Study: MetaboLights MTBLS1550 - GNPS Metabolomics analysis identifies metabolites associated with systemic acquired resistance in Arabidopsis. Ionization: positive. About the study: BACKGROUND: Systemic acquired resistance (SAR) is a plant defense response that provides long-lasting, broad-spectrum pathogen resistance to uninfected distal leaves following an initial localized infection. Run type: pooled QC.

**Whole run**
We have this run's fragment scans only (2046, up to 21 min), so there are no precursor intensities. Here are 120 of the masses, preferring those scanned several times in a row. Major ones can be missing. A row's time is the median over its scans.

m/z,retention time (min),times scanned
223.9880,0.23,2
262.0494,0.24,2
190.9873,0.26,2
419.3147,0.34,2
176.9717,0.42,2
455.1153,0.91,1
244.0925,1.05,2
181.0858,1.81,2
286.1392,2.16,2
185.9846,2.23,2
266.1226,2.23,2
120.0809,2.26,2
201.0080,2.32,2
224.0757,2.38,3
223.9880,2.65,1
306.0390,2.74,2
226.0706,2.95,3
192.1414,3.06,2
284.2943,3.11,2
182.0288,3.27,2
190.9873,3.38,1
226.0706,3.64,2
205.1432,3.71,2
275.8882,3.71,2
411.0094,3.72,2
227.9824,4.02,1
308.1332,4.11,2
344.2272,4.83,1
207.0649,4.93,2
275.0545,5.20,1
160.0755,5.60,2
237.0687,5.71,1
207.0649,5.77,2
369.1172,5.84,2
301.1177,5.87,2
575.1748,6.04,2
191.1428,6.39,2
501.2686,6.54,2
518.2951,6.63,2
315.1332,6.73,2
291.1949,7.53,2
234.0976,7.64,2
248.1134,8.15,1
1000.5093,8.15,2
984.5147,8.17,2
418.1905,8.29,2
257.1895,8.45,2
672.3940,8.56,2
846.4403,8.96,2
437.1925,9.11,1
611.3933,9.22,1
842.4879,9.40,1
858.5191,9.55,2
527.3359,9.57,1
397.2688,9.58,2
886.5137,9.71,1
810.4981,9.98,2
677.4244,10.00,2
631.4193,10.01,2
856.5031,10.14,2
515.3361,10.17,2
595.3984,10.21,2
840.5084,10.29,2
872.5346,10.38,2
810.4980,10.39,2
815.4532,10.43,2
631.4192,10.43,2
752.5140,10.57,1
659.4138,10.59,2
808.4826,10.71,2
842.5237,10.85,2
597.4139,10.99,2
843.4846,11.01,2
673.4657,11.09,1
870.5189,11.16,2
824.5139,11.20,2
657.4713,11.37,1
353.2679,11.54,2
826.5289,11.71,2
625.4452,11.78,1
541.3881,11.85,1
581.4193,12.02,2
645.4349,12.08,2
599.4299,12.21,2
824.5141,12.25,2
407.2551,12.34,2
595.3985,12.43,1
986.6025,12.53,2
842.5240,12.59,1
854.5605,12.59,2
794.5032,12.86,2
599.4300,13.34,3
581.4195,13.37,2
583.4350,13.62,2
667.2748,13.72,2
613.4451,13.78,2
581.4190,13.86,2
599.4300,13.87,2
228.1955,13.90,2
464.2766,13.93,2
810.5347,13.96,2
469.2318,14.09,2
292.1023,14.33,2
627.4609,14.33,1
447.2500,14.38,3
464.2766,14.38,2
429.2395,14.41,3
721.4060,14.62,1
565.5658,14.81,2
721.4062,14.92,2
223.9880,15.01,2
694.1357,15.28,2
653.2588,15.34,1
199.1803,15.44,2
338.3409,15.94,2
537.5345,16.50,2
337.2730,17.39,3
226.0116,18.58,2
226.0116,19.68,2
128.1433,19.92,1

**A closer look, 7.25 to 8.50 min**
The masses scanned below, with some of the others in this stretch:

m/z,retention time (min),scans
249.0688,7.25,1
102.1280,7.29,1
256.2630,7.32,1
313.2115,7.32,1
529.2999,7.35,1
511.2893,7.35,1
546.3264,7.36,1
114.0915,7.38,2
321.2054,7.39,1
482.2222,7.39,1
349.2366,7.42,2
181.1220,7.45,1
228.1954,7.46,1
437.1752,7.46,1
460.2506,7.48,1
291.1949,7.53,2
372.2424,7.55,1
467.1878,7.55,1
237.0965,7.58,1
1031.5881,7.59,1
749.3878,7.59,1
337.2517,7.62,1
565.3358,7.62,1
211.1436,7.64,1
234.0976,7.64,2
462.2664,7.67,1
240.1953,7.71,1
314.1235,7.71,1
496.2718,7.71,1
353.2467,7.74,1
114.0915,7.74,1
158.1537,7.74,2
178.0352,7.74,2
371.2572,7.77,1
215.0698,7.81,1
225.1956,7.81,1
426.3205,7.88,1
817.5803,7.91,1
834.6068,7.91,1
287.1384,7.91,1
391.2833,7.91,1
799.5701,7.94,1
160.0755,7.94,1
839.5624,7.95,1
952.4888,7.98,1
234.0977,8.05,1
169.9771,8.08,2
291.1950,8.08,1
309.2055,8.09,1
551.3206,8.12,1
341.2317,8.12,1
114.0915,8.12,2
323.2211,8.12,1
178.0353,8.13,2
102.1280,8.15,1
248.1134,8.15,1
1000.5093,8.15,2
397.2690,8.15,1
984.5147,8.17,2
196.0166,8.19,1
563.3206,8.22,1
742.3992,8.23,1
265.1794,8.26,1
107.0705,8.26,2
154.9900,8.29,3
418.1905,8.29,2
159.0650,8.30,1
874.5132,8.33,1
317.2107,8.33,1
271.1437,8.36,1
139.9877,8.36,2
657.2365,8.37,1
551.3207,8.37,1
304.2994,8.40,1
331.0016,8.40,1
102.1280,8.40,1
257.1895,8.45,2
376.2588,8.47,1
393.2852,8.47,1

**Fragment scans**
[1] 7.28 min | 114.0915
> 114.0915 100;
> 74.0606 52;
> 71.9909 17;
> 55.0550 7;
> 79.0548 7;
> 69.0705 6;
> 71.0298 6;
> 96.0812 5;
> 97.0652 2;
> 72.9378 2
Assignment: Ion formula C6H12NO+; adduct and structure open. Confidence 0.99.
Assigned peaks:
- m/z 114.0915 C6H12NO+ precursor
- m/z 97.0652 C6H9O+ loss of NH3
- m/z 96.0812 C6H10N+ loss of H2O
- m/z 79.0548 C6H7+ loss of H2O + NH3
- m/z 74.0606 C3H8NO+ loss of C3H4
- m/z 69.0705 C5H9+ loss of CH3NO
- m/z 55.0550 C4H7+ loss of C2H5NO

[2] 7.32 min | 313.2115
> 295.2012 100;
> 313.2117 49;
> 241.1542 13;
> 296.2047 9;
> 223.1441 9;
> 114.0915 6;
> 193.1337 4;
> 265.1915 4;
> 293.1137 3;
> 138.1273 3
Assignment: C16H29N2O4+; most likely C16H28N2O4 as [M+H]+. No structure assigned. Confidence 0.93.
Assigned peaks:
- m/z 313.2117 C16H29N2O4+ precursor
- m/z 295.2012 C16H27N2O3+ loss of H2O
- m/z 241.1542 C12H21N2O3+ loss of C4H8O
- m/z 223.1441 C12H19N2O2+ loss of C4H10O2
- m/z 193.1337 C11H17N2O+ loss of C5H12O3
- m/z 114.0915 C6H12NO+ loss of C10H17NO3

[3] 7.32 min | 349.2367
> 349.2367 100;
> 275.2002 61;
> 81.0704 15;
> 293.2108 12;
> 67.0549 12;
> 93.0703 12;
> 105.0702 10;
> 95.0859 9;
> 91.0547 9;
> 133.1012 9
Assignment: Ion formula C21H33O4+; adduct and structure open. Confidence 1.00.
Assigned peaks:
- m/z 349.2367 C21H33O4+ precursor
- m/z 293.2108 C18H29O3+ loss of C3H4O
- m/z 275.2002 C18H27O2+ loss of C3H6O2
- m/z 133.1012 C10H13+
- m/z 105.0702 C8H9+
- m/z 95.0859 C7H11+
- m/z 93.0703 C7H9+
- m/z 91.0547 C7H7+
- m/z 81.0704 C6H9+
- m/z 67.0549 C5H7+
Possible structures for C21H34O5 [M+H-H2O]+ (probability):
- CCC=CCC1C(=O)C=CC1CCCCCCCC(=O)OCC(O)CO (21%)
- other (79%)

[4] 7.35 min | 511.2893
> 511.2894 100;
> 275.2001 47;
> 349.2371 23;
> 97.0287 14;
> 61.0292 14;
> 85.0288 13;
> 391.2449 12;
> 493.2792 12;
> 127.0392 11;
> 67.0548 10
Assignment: Ion formula C27H43O9+; adduct and structure open. Confidence 0.96.
Assigned peaks:
- m/z 511.2894 C27H43O9+ precursor
- m/z 493.2792 C27H41O8+ loss of H2O
- m/z 349.2371 C21H33O4+ loss of C6H10O5
- m/z 275.2001 C18H27O2+
- m/z 127.0392 C6H7O3+
- m/z 97.0287 C5H5O2+
- m/z 85.0288 C4H5O2+
- m/z 67.0548 C5H7+
- m/z 61.0292 C2H5O2+
Possible structures for C27H44O10 [M+H-H2O]+ (probability):
- CCC=CCC1C(=O)C=CC1CCCCCCCC(=O)OCC(O)COC1OC(CO)C(O)C(O)C1O (26%)
- other (74%)

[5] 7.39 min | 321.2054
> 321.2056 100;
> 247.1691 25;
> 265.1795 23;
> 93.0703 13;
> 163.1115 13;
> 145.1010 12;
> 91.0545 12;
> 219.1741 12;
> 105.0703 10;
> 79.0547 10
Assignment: Ion formula C19H29O4+; adduct and structure open. Confidence 0.99.
Assigned peaks:
- m/z 321.2056 C19H29O4+ precursor
- m/z 265.1795 C16H25O3+ loss of C3H4O
- m/z 247.1691 C16H23O2+ loss of C3H6O2
- m/z 219.1741 C15H23O+ loss of C4H6O3
- m/z 163.1115 C11H15O+ loss of C8H14O3
- m/z 145.1010 C11H13+ loss of C8H16O4
- m/z 105.0703 C8H9+
- m/z 93.0703 C7H9+
- m/z 91.0545 C7H7+
- m/z 79.0547 C6H7+

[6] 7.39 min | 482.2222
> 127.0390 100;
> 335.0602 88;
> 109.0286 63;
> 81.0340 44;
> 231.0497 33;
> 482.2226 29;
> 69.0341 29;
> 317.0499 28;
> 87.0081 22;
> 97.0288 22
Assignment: C20H36NO12+; most likely C20H32O12 as [M+NH4]+. No structure assigned. Confidence 0.99.
Assigned peaks:
- m/z 482.2226 C20H36NO12+ precursor
- m/z 231.0497 C9H11O7+
- m/z 127.0390 C6H7O3+
- m/z 109.0286 C6H5O2+
- m/z 97.0288 C5H5O2+
- m/z 87.0081 C3H3O3+
- m/z 81.0340 C5H5O+
- m/z 69.0341 C4H5O+

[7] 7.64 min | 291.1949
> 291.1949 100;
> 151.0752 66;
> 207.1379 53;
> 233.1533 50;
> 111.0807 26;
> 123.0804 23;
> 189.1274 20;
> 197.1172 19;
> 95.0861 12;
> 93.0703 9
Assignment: Ion formula C18H27O3+; adduct and structure open. Confidence 0.99.
Assigned peaks:
- m/z 291.1949 C18H27O3+ precursor
- m/z 233.1533 C15H21O2+ loss of C3H6O
- m/z 207.1379 C13H19O2+ loss of C5H8O
- m/z 197.1172 C11H17O3+ loss of C7H10
- m/z 189.1274 C13H17O+ loss of C5H10O2
- m/z 151.0752 C9H11O2+ loss of C9H16O
- m/z 123.0804 C8H11O+ loss of C10H16O2
- m/z 111.0807 C7H11O+ loss of C11H16O2
- m/z 95.0861 C7H11+ loss of C11H16O3
- m/z 93.0703 C7H9+ loss of C11H18O3

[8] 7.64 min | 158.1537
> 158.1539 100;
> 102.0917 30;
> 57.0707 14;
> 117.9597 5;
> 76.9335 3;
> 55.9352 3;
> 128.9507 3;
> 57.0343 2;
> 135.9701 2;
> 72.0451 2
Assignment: C9H20NO+; most likely C9H19NO as [M+H]+. No structure assigned. Confidence 0.92.
Assigned peaks:
- m/z 158.1539 C9H20NO+ precursor
- m/z 102.0917 C5H12NO+ loss of C4H8
- m/z 72.0451 C3H6NO+ loss of C6H14
- m/z 57.0707 C4H9+ loss of C5H11NO
- m/z 57.0343 C3H5O+ loss of C6H15N

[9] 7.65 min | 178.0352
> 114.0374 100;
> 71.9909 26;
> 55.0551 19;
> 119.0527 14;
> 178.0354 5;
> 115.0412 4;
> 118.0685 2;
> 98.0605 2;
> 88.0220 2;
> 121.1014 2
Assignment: Level 2: sulforaphane | C6H11NOS2 | [M+H]+ | C[S+]([O-])CCCCN=C=S.
Assigned peaks:
- m/z 178.0354 C6H12NOS2+ precursor
- m/z 119.0527 C5H11OS+ from *CCCC[S+](C)[O-]
- m/z 118.0685 C5H12NS+ loss of COS
- m/z 114.0374 C5H8NS+ from *CCCCN=C=S
- m/z 71.9909 C2H2NS+ loss of C4H10OS
- m/z 55.0551 C4H7+ loss of C2H5NOS2

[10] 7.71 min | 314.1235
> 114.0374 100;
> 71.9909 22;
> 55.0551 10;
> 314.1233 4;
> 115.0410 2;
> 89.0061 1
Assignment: Formula candidates: C15H24NO2S2+, score 0.87. The first would be C15H23NO2S2 as [M+H]+. If C15H24NO2S2+: assigned product ions: 114.0374 C5H8NS+, 71.9909 C2H2NS+, 55.0551 C4H7+. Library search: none.

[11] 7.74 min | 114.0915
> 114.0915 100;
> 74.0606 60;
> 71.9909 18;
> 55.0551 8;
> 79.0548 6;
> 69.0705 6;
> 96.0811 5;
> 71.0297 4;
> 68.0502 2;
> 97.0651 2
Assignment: Ion formula C6H12NO+; adduct and structure open. Confidence 0.99.
Assigned peaks:
- m/z 114.0915 C6H12NO+ precursor
- m/z 96.0811 C6H10N+ loss of H2O
- m/z 79.0548 C6H7+ loss of H2O + NH3
- m/z 74.0606 C3H8NO+ loss of C3H4
- m/z 69.0705 C5H9+ loss of CH3NO
- m/z 55.0551 C4H7+ loss of C2H5NO

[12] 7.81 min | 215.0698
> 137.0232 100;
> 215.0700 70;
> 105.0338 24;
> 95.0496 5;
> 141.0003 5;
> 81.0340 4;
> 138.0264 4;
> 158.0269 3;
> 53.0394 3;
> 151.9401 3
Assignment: Likely 2,4-Dihydroxybenzophenone, O=C(c1ccccc1)c1ccc(O)cc1O (C13H10O3, [M+H]+). Confidence 0.72. Likely class: Benzene and substituted derivatives.
Assigned peaks:
- m/z 215.0700 C13H11O3+ precursor
- m/z 137.0232 C7H5O3+ from *C(=O)c1ccc(O)cc1O
- m/z 105.0338 C7H5O+ benzoyl
- m/z 95.0496 C6H7O+ loss of C7H4O2
- m/z 81.0340 C5H5O+ loss of C8H6O2
Possible structures for C13H10O3 [M+H]+ (probability):
- 2,4-Dihydroxybenzophenone, O=C(c1ccccc1)c1ccc(O)cc1O (72%)
- other (28%)

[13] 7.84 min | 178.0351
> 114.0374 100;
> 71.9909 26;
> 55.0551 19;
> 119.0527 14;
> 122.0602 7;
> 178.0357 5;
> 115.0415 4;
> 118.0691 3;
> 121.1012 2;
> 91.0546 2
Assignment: C6H11NOS2, seen as [M+H]+. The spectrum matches sulforaphane, C[S+]([O-])CCCCN=C=S (MSI level 2).
Assigned peaks:
- m/z 178.0357 C6H12NOS2+ precursor
- m/z 119.0527 C5H11OS+ from *CCCC[S+](C)[O-]
- m/z 118.0691 C5H12NS+ loss of COS
- m/z 114.0374 C5H8NS+ from *CCCCN=C=S
- m/z 71.9909 C2H2NS+ loss of C4H10OS
- m/z 55.0551 C4H7+ loss of C2H5NOS2

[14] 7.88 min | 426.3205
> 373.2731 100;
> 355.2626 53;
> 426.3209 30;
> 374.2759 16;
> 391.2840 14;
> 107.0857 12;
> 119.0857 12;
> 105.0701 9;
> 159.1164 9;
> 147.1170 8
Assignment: Ion formula C24H44NO5+; adduct and structure open.

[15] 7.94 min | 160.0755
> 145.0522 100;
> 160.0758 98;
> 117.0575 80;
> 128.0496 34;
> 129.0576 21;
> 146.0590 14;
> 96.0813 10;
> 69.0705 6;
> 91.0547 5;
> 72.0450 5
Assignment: Ion formula C10H10NO+; adduct and structure open. Confidence 0.99.
Assigned peaks:
- m/z 160.0758 C10H10NO+ precursor
- m/z 145.0522 C9H7NO+•
- m/z 129.0576 C9H7N+•
- m/z 128.0496 C9H6N+ loss of CH4O
- m/z 117.0575 C8H7N+•
- m/z 91.0547 C7H7+ loss of C3H3NO
- m/z 72.0450 C3H6NO+ loss of C7H4

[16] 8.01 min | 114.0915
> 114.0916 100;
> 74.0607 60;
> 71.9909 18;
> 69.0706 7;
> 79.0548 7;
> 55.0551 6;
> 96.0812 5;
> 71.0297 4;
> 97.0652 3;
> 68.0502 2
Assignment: Ion formula C6H12NO+; adduct and structure open. Confidence 0.99.
Assigned peaks:
- m/z 114.0916 C6H12NO+ precursor
- m/z 97.0652 C6H9O+ loss of NH3
- m/z 96.0812 C6H10N+ loss of H2O
- m/z 79.0548 C6H7+ loss of H2O + NH3
- m/z 74.0607 C3H8NO+ loss of C3H4
- m/z 69.0706 C5H9+ loss of CH3NO
- m/z 55.0551 C4H7+ loss of C2H5NO

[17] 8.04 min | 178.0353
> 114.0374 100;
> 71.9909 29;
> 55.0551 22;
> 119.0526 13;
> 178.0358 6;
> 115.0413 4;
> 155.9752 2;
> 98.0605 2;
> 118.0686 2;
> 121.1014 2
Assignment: Putatively sulforaphane (C6H11NOS2, [M+H]+): C[S+]([O-])CCCCN=C=S.
Assigned peaks:
- m/z 178.0358 C6H12NOS2+ precursor
- m/z 119.0526 C5H11OS+ from *CCCC[S+](C)[O-]
- m/z 118.0686 C5H12NS+ loss of COS
- m/z 114.0374 C5H8NS+ from *CCCCN=C=S
- m/z 98.0605 C5H8NO+ loss of CH4S2
- m/z 71.9909 C2H2NS+ loss of C4H10OS
- m/z 55.0551 C4H7+ loss of C2H5NOS2

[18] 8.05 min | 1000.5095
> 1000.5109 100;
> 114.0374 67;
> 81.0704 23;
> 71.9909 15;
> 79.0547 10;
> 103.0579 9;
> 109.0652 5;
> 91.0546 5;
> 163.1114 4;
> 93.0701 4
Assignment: By mass alone: 109.0652 C7H9O+, 93.0701 C7H9+, 91.0546 C7H7+, 81.0704 C6H9+, 79.0547 C6H7+. No confident formula. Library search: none.

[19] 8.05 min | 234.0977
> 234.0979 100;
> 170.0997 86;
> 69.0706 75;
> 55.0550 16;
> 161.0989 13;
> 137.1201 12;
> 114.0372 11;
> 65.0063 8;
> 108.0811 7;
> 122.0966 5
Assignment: Likely 1-isothiocyanato-8-methanesulfinyloctane, C[S+]([O-])CCCCCCCCN=C=S (C10H19NOS2, [M+H]+). Confidence 0.71.
Assigned peaks:
- m/z 234.0979 C10H20NOS2+ precursor
- m/z 170.0997 C9H16NS+ from *CCCCCCCCN=C=S
- m/z 161.0989 C8H17OS+ from *CCCCCCC[S+](C)[O-]
- m/z 122.0966 C8H12N+
- m/z 114.0372 C5H8NS+ from *CCCCN=C=S
- m/z 108.0811 C7H10N+
- m/z 69.0706 C5H9+ loss of C5H11NOS2
- m/z 65.0063 CH5OS+ loss of C9H15NS
- m/z 55.0550 C4H7+ loss of C6H13NOS2
Possible structures for C10H19NOS2 [M+H]+ (probability):
- 1-isothiocyanato-8-methanesulfinyloctane, C[S+]([O-])CCCCCCCCN=C=S (71%)
- other (29%)

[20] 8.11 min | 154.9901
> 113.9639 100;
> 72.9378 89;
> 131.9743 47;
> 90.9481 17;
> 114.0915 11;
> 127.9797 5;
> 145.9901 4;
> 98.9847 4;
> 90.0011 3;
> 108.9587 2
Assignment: Likely inorganic or metal-containing ion. Confidence 0.80.

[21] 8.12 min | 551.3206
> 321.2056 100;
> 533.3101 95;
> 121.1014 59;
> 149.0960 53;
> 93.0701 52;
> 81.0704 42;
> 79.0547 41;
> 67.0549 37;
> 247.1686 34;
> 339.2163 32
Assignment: By mass alone: 149.0960 C10H13O+, 121.1014 C9H13+, 93.0701 C7H9+, 81.0704 C6H9+, 79.0547 C6H7+. No confident formula. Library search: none.

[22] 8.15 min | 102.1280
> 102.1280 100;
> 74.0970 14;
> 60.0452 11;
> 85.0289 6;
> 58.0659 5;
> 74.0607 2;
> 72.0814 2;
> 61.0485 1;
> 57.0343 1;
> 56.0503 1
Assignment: Likely Triethylamine, CCN(CC)CC (C6H15N, [M+H]+). Confidence 0.80. Likely class: Organonitrogen compounds.
Assigned peaks:
- m/z 102.1280 C6H16N+ precursor
- m/z 74.0970 C4H12N+ loss of C2H4
- m/z 72.0814 C4H10N+ loss of C2H6
- m/z 58.0659 C3H8N+ loss of C3H8
Possible structures for C6H15N [M+H]+ (probability):
- Triethylamine, CCN(CC)CC (80%)
- other (20%)

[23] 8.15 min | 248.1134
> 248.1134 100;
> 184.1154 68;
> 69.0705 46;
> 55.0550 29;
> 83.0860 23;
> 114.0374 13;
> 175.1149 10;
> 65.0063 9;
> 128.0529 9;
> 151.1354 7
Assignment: Likely 1-isothiocyanato-9-(methylsulfinyl)nonane, C[S+]([O-])CCCCCCCCCN=C=S (C11H21NOS2, [M+H]+). Confidence 0.74.
Assigned peaks:
- m/z 248.1134 C11H22NOS2+ precursor
- m/z 184.1154 C10H18NS+ from *CCCCCCCCCN=C=S
- m/z 175.1149 C9H19OS+ from *CCCCCCCC[S+](C)[O-]
- m/z 128.0529 C6H10NS+ from *CCCCCN=C=S
- m/z 114.0374 C5H8NS+ from *CCCCN=C=S
- m/z 83.0860 C6H11+ loss of C5H11NOS2
- m/z 69.0705 C5H9+ loss of C6H13NOS2
- m/z 65.0063 CH5OS+ loss of C10H17NS
- m/z 55.0550 C4H7+ loss of C7H15NOS2
Possible structures for C11H21NOS2 [M+H]+ (probability):
- 1-isothiocyanato-9-(methylsulfinyl)nonane, C[S+]([O-])CCCCCCCCCN=C=S (74%)
- other (26%)

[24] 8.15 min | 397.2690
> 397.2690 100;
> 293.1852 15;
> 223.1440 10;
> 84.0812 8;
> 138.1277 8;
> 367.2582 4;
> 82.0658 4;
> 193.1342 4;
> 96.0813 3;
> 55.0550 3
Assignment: C21H37N2O5+; most likely C21H36N2O5 as [M+H]+. No structure assigned. Confidence 0.71.
Assigned peaks:
- m/z 397.2690 C21H37N2O5+ precursor
- m/z 223.1440 C12H19N2O2+ loss of C9H18O3
- m/z 193.1342 C11H17N2O+
- m/z 138.1277 C9H16N+
- m/z 96.0813 C6H10N+
- m/z 84.0812 C5H10N+
- m/z 82.0658 C5H8N+
- m/z 55.0550 C4H7+

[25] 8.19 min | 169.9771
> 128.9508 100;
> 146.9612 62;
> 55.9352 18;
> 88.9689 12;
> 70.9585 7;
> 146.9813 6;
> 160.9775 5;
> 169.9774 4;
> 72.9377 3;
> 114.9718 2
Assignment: Likely inorganic or metal-containing ion. Confidence 0.80.

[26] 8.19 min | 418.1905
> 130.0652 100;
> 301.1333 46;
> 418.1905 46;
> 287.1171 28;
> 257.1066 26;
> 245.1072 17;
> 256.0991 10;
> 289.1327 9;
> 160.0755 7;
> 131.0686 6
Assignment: By mass alone: 160.0755 C10H10NO+, 130.0652 C9H8N+. Commonly read as 130.0652 (indole methylene), though other structures fit. No confident formula. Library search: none.

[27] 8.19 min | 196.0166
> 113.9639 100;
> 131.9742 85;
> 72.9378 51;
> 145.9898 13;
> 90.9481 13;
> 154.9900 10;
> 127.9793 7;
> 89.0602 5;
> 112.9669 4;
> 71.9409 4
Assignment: Likely inorganic or metal-containing ion. Confidence 0.80.

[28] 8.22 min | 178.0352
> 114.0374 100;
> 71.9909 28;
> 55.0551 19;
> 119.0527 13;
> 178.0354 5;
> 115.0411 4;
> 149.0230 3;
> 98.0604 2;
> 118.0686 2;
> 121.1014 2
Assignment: sulforaphane, C6H11NOS2, [M+H]+, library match (level 2). SMILES C[S+]([O-])CCCCN=C=S.
Assigned peaks:
- m/z 178.0354 C6H12NOS2+ precursor
- m/z 119.0527 C5H11OS+ from *CCCC[S+](C)[O-]
- m/z 118.0686 C5H12NS+ loss of COS
- m/z 114.0374 C5H8NS+ from *CCCCN=C=S
- m/z 98.0604 C5H8NO+ loss of CH4S2
- m/z 71.9909 C2H2NS+ loss of C4H10OS
- m/z 55.0551 C4H7+ loss of C2H5NOS2

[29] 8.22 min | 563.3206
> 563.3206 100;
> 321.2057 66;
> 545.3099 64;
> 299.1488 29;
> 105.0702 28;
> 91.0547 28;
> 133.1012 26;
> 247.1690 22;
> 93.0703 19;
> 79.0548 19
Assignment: Best ion formula, uncertain: C31H47O9+. Confidence 0.69.
Assigned peaks:
- m/z 563.3206 C31H47O9+ precursor
- m/z 321.2057 C19H29O4+
- m/z 299.1488 C15H23O6+
- m/z 247.1690 C16H23O2+
- m/z 133.1012 C10H13+
- m/z 105.0702 C8H9+
- m/z 93.0703 C7H9+
- m/z 91.0547 C7H7+
- m/z 79.0548 C6H7+

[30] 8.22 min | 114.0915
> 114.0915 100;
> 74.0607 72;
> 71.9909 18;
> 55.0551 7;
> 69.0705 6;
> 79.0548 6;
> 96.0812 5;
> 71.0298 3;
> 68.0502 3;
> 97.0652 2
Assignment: Ion formula C6H12NO+; adduct and structure open. Confidence 0.99.
Assigned peaks:
- m/z 114.0915 C6H12NO+ precursor
- m/z 96.0812 C6H10N+ loss of H2O
- m/z 79.0548 C6H7+ loss of H2O + NH3
- m/z 74.0607 C3H8NO+ loss of C3H4
- m/z 69.0705 C5H9+ loss of CH3NO
- m/z 55.0551 C4H7+ loss of C2H5NO

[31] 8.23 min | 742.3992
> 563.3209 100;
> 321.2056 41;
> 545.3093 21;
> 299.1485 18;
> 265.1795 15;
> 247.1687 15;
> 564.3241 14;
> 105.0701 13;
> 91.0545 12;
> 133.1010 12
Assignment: Best ion formula, uncertain: C37H60NO14+. Confidence 0.70.
Assigned peaks:
- m/z 563.3209 C31H47O9+ loss of C6H13NO5
- m/z 321.2056 C19H29O4+
- m/z 299.1485 C15H23O6+
- m/z 265.1795 C16H25O3+
- m/z 133.1010 C10H13+
- m/z 105.0701 C8H9+
- m/z 91.0545 C7H7+

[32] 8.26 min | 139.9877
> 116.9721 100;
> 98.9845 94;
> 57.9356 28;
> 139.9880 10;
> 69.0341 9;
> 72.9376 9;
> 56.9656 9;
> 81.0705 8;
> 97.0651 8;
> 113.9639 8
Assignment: No confident formula. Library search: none.

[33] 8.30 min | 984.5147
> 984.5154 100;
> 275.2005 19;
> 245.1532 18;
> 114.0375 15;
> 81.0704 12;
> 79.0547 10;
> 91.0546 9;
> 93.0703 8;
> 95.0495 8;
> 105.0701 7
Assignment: By mass alone: 105.0701 C8H9+, 95.0495 C6H7O+, 93.0703 C7H9+, 91.0546 C7H7+, 81.0704 C6H9+, 79.0547 C6H7+. Commonly read as 91.0546 (benzyl or tropylium), though other structures fit. No confident formula. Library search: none.

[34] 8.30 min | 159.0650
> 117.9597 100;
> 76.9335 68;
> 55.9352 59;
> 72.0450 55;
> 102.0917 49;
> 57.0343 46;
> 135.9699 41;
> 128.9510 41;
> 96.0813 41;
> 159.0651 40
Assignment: Best ion formula, uncertain: C7H11O4+. A better scan would help confirm this. Some main peaks are unassigned, so the spectrum may be mixed.

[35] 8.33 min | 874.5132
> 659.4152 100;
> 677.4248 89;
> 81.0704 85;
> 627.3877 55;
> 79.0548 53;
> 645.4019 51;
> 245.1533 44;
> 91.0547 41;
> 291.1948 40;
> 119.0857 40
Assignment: Best ion formula, uncertain: C44H76NO16+. Confidence 0.70.
Assigned peaks:
- m/z 245.1533 C16H21O2+
- m/z 119.0857 C9H11+
- m/z 91.0547 C7H7+
- m/z 81.0704 C6H9+
- m/z 79.0548 C6H7+

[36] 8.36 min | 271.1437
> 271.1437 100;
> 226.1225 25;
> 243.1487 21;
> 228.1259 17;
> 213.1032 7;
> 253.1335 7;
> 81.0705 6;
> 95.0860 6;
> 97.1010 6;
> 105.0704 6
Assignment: Best ion formula, uncertain: C16H19N2O2+. Confidence 0.75.
Assigned peaks:
- m/z 271.1437 C16H19N2O2+ precursor
- m/z 253.1335 C16H17N2O+ loss of H2O
- m/z 243.1487 C15H19N2O+ loss of CO
- m/z 228.1259 C14H16N2O+•
- m/z 226.1225 C15H16NO+ loss of CH3NO
- m/z 213.1032 C13H13N2O+ loss of C3H6O
- m/z 105.0704 C8H9+ loss of C8H10N2O2
- m/z 97.1010 C7H13+ loss of C9H6N2O2
- m/z 95.0860 C7H11+ loss of C9H8N2O2
- m/z 81.0705 C6H9+ loss of C10H10N2O2

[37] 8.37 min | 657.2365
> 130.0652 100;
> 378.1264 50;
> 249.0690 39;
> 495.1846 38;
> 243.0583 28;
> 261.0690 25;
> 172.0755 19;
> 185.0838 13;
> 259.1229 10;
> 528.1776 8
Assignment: Losses from the precursor: C6H10O5 to 495.1846. By mass alone: 130.0652 C9H8N+. Commonly read as 130.0652 (indole methylene), though other structures fit. No confident formula. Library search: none.

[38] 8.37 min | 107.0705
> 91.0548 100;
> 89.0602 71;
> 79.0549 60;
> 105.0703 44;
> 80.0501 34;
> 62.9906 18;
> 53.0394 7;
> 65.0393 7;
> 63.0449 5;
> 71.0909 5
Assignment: Ion formula C4H11O3+; adduct and structure open.

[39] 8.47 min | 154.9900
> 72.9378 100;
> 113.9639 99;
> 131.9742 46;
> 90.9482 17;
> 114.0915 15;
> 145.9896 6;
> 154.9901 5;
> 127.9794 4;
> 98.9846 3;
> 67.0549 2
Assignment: Likely inorganic or metal-containing ion. Confidence 0.80.

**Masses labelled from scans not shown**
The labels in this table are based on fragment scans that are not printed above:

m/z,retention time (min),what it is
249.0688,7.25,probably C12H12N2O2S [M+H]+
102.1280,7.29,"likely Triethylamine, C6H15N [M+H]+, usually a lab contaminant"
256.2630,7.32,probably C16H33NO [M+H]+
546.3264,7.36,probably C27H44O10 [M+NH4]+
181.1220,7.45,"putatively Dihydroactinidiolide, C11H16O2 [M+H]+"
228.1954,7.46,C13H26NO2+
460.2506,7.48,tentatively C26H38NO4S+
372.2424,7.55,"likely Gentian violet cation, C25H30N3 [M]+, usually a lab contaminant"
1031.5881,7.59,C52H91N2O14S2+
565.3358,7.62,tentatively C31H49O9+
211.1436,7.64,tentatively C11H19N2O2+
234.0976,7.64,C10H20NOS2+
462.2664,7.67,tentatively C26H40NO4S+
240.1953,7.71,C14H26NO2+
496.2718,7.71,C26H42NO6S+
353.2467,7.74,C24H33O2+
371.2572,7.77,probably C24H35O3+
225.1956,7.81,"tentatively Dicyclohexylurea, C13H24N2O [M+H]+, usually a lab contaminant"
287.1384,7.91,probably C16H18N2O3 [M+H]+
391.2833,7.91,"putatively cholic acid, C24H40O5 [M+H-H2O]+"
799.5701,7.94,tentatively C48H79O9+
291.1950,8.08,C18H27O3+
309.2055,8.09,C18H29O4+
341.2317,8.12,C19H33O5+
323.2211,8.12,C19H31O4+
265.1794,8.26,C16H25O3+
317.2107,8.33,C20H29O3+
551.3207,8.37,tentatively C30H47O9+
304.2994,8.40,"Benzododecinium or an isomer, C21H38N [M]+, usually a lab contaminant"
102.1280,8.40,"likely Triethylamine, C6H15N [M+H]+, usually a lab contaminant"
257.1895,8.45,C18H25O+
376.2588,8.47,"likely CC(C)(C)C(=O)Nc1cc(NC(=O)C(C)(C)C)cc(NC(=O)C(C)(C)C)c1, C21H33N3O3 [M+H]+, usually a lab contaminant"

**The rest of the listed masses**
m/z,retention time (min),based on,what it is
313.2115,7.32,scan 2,probably C16H28N2O4 [M+H]+
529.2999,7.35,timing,probably [M+H]+ of the molecule that gives 546.3264 (C27H44O10)
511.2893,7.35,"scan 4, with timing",probably [M+H-H2O]+ of the molecule that gives 546.3264 (C27H44O10)
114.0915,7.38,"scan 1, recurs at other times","C6H12NO+ (perhaps background, or a peak's tail)"
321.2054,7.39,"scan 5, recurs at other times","C19H29O4+ (perhaps background, or a peak's tail)"
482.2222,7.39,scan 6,probably C20H32O12 [M+NH4]+
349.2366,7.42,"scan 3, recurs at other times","C21H33O4+ (perhaps background, or a peak's tail)"
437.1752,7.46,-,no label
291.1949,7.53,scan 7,C18H27O3+
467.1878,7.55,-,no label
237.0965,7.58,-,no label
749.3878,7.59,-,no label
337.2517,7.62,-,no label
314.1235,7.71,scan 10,no label
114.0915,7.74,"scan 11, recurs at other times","C6H12NO+ (perhaps background, or a peak's tail)"
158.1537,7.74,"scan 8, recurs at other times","probably C9H19NO [M+H]+ (perhaps background, or a peak's tail)"
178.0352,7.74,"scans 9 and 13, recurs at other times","putatively sulforaphane, C6H11NOS2 [M+H]+ (perhaps background, or a peak's tail)"
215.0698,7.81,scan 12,"likely 2,4-Dihydroxybenzophenone, C13H10O3 [M+H]+, usually a lab contaminant"
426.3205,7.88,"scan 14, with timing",probably [M+NH4]+ of the molecule that gives 391.2833 (putatively cholic acid)
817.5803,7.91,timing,probably [2M+H]+ of the molecule that gives 391.2833 (putatively cholic acid)
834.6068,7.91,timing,probably [2M+NH4]+ of the molecule that gives 391.2833 (putatively cholic acid)
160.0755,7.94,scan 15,C10H10NO+
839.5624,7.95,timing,probably [2M+Na]+ of the molecule that gives 391.2833 (putatively cholic acid)
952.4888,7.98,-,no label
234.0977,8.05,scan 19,"likely 1-isothiocyanato-8-methanesulfinyloctane, C10H19NOS2 [M+H]+"
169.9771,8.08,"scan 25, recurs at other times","probably an inorganic or metal-containing ion (perhaps background, or a peak's tail)"
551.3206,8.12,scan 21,no label
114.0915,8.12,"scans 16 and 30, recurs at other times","C6H12NO+ (perhaps background, or a peak's tail)"
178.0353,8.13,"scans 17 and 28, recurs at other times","putatively sulforaphane, C6H11NOS2 [M+H]+ (perhaps background, or a peak's tail)"
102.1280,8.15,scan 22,"likely Triethylamine, C6H15N [M+H]+, usually a lab contaminant"
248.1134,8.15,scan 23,"likely 1-isothiocyanato-9-(methylsulfinyl)nonane, C11H21NOS2 [M+H]+"
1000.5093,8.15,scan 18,no label
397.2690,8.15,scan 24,probably C21H36N2O5 [M+H]+
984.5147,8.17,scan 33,no label
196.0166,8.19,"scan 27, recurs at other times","probably an inorganic or metal-containing ion (perhaps background, or a peak's tail)"
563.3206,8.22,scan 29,tentatively C31H47O9+
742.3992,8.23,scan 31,tentatively C37H60NO14+
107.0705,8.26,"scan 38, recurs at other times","probably C4H11O3+ (perhaps background, or a peak's tail)"
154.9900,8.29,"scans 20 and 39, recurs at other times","probably an inorganic or metal-containing ion (perhaps background, or a peak's tail)"
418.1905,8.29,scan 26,no label
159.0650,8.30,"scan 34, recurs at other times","tentatively C7H11O4+ (the spectrum may be mixed) (perhaps background, or a peak's tail)"
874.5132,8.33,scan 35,tentatively C44H76NO16+
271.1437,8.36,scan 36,tentatively C16H19N2O2+
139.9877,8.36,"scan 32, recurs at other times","no label (perhaps background, or a peak's tail)"
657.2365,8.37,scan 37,no label
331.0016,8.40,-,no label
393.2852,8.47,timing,"probably [M+NH4]+ of the molecule that gives 376.2588 (C21H33N3O3), usually a lab contaminant"

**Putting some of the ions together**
- At 7.36 min, 3 masses probably come from one molecule, C27H44O10: 546.3264 [M+NH4]+, 529.2999 [M+H]+ and 511.2893 [M+H-H2O]+.
- At 7.91 min, 5 masses probably come from one molecule, putatively cholic acid (C24H40O5): 391.2833 [M+H-H2O]+, 426.3205 [M+NH4]+, 817.5803 [2M+H]+, 839.5624 [2M+Na]+ and 834.6068 [2M+NH4]+.
- At 8.47 min, 2 masses probably come from one molecule, likely CC(C)(C)C(=O)Nc1cc(NC(=O)C(C)(C)C)cc(NC(=O)C(C)(C)C)c1 (C21H33N3O3), usually a lab contaminant: 376.2588 [M+H]+ and 393.2852 [M+NH4]+.